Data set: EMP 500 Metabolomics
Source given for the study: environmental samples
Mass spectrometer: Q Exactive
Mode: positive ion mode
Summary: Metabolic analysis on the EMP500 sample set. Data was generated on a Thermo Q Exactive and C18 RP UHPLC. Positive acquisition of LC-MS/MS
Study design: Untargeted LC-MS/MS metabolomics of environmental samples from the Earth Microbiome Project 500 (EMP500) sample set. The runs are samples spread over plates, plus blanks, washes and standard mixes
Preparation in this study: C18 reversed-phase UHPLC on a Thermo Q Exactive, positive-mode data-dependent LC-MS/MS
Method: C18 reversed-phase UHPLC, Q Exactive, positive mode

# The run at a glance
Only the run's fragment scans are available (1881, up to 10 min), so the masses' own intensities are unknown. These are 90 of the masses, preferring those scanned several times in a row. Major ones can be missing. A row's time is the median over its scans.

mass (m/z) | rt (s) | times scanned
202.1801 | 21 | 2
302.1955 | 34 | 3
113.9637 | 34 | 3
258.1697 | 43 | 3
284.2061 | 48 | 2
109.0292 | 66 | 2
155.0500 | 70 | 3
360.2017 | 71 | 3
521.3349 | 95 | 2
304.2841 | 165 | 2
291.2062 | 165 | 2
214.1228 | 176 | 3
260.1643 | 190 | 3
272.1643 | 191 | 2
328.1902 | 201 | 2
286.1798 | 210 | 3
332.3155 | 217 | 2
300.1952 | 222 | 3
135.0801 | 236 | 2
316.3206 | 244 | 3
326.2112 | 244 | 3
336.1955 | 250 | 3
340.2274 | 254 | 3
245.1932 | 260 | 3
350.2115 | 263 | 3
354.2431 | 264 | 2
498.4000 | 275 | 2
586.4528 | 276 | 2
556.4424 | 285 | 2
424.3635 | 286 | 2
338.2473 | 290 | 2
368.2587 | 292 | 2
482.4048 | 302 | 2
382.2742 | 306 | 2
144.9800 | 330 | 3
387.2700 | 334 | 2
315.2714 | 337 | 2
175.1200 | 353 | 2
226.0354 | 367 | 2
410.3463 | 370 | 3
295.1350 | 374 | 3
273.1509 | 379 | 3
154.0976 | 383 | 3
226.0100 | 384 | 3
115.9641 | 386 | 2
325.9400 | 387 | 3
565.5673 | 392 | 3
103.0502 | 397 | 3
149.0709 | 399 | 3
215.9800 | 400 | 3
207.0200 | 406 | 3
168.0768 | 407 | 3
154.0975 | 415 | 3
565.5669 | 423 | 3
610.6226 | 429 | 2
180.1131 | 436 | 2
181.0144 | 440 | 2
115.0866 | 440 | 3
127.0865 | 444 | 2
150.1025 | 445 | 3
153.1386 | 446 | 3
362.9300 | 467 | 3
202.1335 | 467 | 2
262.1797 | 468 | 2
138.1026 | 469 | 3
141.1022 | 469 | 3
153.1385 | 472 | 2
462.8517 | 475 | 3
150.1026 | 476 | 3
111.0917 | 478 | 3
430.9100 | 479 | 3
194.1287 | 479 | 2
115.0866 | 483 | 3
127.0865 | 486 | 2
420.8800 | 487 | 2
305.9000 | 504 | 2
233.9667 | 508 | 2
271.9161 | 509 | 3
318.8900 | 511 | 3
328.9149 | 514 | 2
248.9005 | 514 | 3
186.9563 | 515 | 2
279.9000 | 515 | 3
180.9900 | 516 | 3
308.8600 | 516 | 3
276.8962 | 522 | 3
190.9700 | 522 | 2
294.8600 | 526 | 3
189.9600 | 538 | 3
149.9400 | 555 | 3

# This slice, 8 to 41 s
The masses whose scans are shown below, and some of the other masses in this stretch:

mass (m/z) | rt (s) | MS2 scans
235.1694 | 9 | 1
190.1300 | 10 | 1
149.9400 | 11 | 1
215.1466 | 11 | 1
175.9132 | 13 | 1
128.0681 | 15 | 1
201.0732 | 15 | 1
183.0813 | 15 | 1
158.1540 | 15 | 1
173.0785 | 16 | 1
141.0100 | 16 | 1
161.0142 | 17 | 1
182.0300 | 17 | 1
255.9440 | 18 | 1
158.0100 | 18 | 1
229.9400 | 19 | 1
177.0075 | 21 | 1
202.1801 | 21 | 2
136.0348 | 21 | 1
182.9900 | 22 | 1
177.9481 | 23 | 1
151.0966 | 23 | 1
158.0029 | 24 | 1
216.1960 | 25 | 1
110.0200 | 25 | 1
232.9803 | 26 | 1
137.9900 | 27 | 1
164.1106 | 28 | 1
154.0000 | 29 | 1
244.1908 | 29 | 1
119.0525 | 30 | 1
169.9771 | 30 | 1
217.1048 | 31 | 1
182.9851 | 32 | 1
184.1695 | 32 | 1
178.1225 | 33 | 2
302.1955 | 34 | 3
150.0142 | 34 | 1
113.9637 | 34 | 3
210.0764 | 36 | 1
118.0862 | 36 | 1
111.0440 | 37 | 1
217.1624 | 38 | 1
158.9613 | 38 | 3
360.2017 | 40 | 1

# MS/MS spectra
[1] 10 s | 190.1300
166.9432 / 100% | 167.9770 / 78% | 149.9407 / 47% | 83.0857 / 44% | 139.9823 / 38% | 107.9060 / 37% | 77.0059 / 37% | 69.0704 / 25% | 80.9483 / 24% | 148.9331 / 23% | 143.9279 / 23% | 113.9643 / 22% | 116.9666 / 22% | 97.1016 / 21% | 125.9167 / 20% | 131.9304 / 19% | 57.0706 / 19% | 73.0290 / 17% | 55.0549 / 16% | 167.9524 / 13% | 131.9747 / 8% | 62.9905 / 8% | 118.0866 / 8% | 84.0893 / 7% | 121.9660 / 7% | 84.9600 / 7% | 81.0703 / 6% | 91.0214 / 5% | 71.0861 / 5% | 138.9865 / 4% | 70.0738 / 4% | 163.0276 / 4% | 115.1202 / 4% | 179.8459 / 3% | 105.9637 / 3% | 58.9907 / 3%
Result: Fragments with one fitting formula: 118.0866 C5H12NO2+, 97.1016 C7H13+, 83.0857 C6H11+, 81.0703 C6H9+.

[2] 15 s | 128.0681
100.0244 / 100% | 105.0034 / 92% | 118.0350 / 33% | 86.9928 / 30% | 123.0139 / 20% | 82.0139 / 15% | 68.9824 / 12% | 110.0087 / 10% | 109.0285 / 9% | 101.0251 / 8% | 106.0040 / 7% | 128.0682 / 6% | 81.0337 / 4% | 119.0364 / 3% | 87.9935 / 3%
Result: Likely magnesium adduct ion: MgC5H12O2+. (p = 0.67)

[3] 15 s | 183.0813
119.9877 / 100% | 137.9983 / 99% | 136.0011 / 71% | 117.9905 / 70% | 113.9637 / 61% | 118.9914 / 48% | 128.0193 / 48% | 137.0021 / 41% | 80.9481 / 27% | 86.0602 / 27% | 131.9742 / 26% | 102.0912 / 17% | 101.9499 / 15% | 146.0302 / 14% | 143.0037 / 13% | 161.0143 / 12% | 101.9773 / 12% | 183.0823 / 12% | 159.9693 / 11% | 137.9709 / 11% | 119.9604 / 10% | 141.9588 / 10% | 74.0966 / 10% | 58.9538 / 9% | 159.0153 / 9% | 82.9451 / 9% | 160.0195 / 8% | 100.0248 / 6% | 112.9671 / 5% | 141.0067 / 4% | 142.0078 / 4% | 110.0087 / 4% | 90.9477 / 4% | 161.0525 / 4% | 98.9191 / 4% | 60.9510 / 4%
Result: Fragments with one fitting formula: 74.0966 C4H12N+.

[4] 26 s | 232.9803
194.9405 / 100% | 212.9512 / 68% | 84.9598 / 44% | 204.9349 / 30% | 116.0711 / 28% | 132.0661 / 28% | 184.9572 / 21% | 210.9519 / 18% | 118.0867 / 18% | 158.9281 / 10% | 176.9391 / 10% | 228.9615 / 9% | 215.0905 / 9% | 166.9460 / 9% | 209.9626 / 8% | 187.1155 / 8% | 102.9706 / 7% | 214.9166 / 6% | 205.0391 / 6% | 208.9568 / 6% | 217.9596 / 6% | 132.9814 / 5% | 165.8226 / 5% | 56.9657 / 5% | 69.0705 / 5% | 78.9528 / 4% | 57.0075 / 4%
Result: Reads as inorganic or metal-containing ion. (p = 0.80)

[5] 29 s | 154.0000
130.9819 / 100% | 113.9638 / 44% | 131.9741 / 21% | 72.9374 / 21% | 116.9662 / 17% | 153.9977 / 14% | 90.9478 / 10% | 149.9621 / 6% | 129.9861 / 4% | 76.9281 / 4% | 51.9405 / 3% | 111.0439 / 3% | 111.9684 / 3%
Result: Reads as inorganic or metal-containing ion. (p = 0.80)

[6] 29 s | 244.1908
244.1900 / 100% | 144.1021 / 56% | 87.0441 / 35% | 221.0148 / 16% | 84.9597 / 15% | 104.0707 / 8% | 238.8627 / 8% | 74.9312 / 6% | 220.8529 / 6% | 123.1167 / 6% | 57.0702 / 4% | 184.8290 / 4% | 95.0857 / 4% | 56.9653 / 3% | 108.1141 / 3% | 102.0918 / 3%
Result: Ion C13H26NO3+, likely [M+H]+ of C13H25NO3; structure open. (p = 0.72).
Candidates for C13H25NO3 [M+H]+, with the chance of each: CC(=O)OCCN1C(C)(C)CC(O)CC1(C)C (in silico) (9%); CC1(C)CC(O)CC(C)(C)N1CCCC(=O)O (3%); not listed (88%)
Annotated peaks: m/z 57.0702 C4H9+; m/z 87.0441 C4H7O2+; m/z 95.0857 C7H11+; m/z 102.0918 C5H12NO+; m/z 104.0707 C4H10NO2+; m/z 123.1167 C9H15+; m/z 144.1021 C7H14NO2+; m/z 244.1900 precursor

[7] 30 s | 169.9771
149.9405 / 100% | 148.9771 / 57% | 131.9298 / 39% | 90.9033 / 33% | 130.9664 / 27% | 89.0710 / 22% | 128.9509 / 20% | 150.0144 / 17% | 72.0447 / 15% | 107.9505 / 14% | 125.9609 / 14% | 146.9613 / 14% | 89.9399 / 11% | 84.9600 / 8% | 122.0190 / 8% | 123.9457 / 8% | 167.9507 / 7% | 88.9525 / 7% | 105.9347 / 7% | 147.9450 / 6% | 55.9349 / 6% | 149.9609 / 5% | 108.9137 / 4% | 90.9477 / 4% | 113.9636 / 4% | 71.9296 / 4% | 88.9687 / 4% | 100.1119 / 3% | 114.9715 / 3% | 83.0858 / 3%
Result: Reads as inorganic or metal-containing ion. (p = 0.80)

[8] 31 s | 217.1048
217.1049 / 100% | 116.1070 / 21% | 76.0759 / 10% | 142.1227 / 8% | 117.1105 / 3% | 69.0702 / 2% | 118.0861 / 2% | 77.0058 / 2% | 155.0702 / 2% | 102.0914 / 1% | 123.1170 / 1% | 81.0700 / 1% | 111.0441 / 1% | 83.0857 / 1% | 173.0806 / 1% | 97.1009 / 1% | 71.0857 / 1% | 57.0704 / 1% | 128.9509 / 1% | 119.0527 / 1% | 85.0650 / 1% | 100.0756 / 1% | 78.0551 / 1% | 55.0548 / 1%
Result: Best ion formula, uncertain: C9H14N4NaO+. This scan alone may not settle the call.

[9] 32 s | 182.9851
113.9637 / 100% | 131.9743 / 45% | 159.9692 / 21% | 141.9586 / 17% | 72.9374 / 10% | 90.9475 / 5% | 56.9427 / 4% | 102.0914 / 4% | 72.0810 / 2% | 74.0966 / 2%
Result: Reads as inorganic or metal-containing ion. (p = 0.80)

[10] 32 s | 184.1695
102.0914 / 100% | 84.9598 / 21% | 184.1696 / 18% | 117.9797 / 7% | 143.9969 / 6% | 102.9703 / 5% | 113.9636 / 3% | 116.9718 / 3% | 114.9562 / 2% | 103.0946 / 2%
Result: Ion C11H22NO+, likely [M+H]+ of C11H21NO; structure open. (p = 0.81).
Annotated peaks: m/z 102.0914 C5H12NO+ loss of C6H10; m/z 184.1696 precursor

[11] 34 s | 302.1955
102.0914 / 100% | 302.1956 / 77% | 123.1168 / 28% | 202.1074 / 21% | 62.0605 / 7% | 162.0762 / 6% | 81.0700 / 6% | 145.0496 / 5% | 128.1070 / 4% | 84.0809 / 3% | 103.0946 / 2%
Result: [M+H]+ of C15H27NO5; a weak lead is CC1(C)CC(OC(=O)CCC(=O)O)CC(C)(C)N1CCO or something close to it. (p = 0.51).
Annotated peaks: m/z 62.0605 C2H8NO+; m/z 81.0700 C6H9+; m/z 102.0914 C5H12NO+; m/z 123.1168 C9H15+; m/z 145.0496 C6H9O4+; m/z 162.0762 C6H12NO4+; m/z 202.1074 C9H16NO4+; m/z 302.1956 precursor

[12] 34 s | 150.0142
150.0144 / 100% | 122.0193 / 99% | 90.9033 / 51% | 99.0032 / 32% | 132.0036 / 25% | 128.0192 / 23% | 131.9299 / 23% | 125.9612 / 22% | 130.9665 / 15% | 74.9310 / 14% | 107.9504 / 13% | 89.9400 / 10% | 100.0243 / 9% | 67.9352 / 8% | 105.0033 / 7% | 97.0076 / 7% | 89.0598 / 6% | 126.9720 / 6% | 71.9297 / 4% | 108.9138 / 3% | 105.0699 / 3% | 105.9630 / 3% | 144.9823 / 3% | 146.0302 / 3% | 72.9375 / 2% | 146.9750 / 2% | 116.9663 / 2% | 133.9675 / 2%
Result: Mass differences fit H2O to 132.0036, CO to 122.0193.

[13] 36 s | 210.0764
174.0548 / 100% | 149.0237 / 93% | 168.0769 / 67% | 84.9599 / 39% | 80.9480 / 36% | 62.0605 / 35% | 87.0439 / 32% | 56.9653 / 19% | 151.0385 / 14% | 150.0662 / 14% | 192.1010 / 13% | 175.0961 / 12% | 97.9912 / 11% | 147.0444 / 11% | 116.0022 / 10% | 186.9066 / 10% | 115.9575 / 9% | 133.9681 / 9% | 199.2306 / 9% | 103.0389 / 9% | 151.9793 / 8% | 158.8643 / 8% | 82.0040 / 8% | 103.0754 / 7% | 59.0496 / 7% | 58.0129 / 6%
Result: Best ion formula, uncertain: C10H12NO4+. (p = 0.64).
Candidates for C10H11NO4 [M+H]+, with the chance of each: 2-(2-hydroxyethylcarbamoyl)benzoic acid, O=C(O)c1ccccc1C(=O)NCCO (7%); Meyeroguilline D, O=C1c2cc(O)cc(O)c2CN1CCO (3%); not listed (90%)
Annotated peaks: m/z 59.0496 C3H7O+; m/z 62.0605 C2H8NO+; m/z 87.0439 C4H7O2+; m/z 103.0389 C4H7O3+; m/z 147.0444 C9H7O2+ loss of CH5NO2; m/z 149.0237 C8H5O3+ loss of C2H7NO; m/z 151.0385 C8H7O3+ loss of C2H5NO; m/z 174.0548 C10H8NO2+ loss of 2 H2O

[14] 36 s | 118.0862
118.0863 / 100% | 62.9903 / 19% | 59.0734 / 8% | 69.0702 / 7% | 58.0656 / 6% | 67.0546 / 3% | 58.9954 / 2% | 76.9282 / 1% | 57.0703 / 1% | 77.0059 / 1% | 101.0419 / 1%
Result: The ion is C5H12NO2+.

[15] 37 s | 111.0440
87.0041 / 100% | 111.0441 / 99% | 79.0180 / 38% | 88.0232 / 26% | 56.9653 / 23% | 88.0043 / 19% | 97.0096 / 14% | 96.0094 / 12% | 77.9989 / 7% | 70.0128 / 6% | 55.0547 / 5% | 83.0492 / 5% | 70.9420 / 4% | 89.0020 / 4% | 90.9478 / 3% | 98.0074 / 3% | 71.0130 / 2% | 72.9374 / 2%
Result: The ion is C6H7O2+. This scan alone may not settle the call. Much of the strong signal is not assigned to this ion.

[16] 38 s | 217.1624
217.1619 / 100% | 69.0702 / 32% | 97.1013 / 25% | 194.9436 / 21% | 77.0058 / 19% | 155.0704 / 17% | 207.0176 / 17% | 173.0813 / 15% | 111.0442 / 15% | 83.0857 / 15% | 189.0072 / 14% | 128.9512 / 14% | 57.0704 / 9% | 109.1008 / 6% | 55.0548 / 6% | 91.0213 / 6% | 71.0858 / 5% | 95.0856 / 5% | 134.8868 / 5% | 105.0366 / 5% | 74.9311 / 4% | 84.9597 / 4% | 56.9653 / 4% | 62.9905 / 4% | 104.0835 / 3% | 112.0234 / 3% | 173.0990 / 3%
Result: Ion C12H25OS+, likely [M+H]+ of C12H24OS; structure open.

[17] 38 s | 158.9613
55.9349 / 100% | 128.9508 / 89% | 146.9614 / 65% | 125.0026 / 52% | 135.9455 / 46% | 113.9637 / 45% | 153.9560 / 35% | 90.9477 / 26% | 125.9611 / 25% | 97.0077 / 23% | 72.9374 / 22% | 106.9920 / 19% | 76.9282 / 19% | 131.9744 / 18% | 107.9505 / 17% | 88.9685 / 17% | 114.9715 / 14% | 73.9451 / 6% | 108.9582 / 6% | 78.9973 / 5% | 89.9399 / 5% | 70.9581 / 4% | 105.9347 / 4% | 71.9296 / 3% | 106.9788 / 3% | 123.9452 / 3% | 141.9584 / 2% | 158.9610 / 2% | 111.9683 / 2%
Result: Reads as salt cluster ion. (p = 0.80)

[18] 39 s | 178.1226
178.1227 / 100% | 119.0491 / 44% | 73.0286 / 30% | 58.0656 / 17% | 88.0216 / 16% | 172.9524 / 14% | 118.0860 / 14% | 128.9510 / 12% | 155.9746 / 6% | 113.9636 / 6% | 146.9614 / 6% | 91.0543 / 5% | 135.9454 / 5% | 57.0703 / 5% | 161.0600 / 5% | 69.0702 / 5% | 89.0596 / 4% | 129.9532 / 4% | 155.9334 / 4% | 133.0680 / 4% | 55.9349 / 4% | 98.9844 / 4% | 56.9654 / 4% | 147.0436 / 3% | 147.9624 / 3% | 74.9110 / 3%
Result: Best ion formula, uncertain: C11H16NO+.

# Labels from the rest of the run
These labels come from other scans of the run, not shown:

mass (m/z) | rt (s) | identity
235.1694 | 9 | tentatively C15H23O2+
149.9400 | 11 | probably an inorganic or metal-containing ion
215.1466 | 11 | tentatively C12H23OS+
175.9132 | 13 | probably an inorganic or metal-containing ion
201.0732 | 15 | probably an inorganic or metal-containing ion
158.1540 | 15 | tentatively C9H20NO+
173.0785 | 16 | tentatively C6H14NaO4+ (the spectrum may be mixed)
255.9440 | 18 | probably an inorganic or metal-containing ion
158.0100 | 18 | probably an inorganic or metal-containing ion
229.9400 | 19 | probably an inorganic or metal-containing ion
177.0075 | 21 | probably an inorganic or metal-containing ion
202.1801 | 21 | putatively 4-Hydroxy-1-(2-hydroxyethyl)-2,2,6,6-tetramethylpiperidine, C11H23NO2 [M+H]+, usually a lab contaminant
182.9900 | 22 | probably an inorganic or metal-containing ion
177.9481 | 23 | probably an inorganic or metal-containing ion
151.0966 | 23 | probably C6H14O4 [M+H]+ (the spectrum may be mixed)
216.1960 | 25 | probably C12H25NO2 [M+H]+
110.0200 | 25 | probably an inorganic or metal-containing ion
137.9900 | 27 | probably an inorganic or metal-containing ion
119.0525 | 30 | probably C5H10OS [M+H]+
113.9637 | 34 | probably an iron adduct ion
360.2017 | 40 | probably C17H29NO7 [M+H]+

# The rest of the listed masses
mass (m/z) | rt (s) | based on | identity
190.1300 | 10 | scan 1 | no label
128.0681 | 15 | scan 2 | probably a magnesium adduct ion
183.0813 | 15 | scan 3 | no label
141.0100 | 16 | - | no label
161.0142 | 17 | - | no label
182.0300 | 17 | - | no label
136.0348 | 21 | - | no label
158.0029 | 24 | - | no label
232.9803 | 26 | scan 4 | probably an inorganic or metal-containing ion
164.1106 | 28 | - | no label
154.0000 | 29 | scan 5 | probably an inorganic or metal-containing ion
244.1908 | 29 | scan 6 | probably C13H25NO3 [M+H]+
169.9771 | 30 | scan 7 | probably an inorganic or metal-containing ion
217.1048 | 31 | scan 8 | tentatively C9H14N4NaO+
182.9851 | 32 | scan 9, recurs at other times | probably an inorganic or metal-containing ion (perhaps background, or a peak's tail)
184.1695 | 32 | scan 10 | probably C11H21NO [M+H]+
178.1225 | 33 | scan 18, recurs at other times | tentatively C11H16NO+ (perhaps background, or a peak's tail)
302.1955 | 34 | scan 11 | tentatively CC1(C)CC(OC(=O)CCC(=O)O)CC(C)(C)N1CCO or an isomer, C15H27NO5 [M+H]+, usually a lab contaminant
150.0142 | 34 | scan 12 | no label
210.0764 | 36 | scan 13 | tentatively C10H12NO4+
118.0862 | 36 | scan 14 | probably C5H12NO2+
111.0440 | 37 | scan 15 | probably C6H7O2+ (the spectrum may be mixed)
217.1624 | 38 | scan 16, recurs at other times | probably C12H24OS [M+H]+ (perhaps background, or a peak's tail)
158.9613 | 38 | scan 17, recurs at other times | probably a salt cluster ion (perhaps background, or a peak's tail)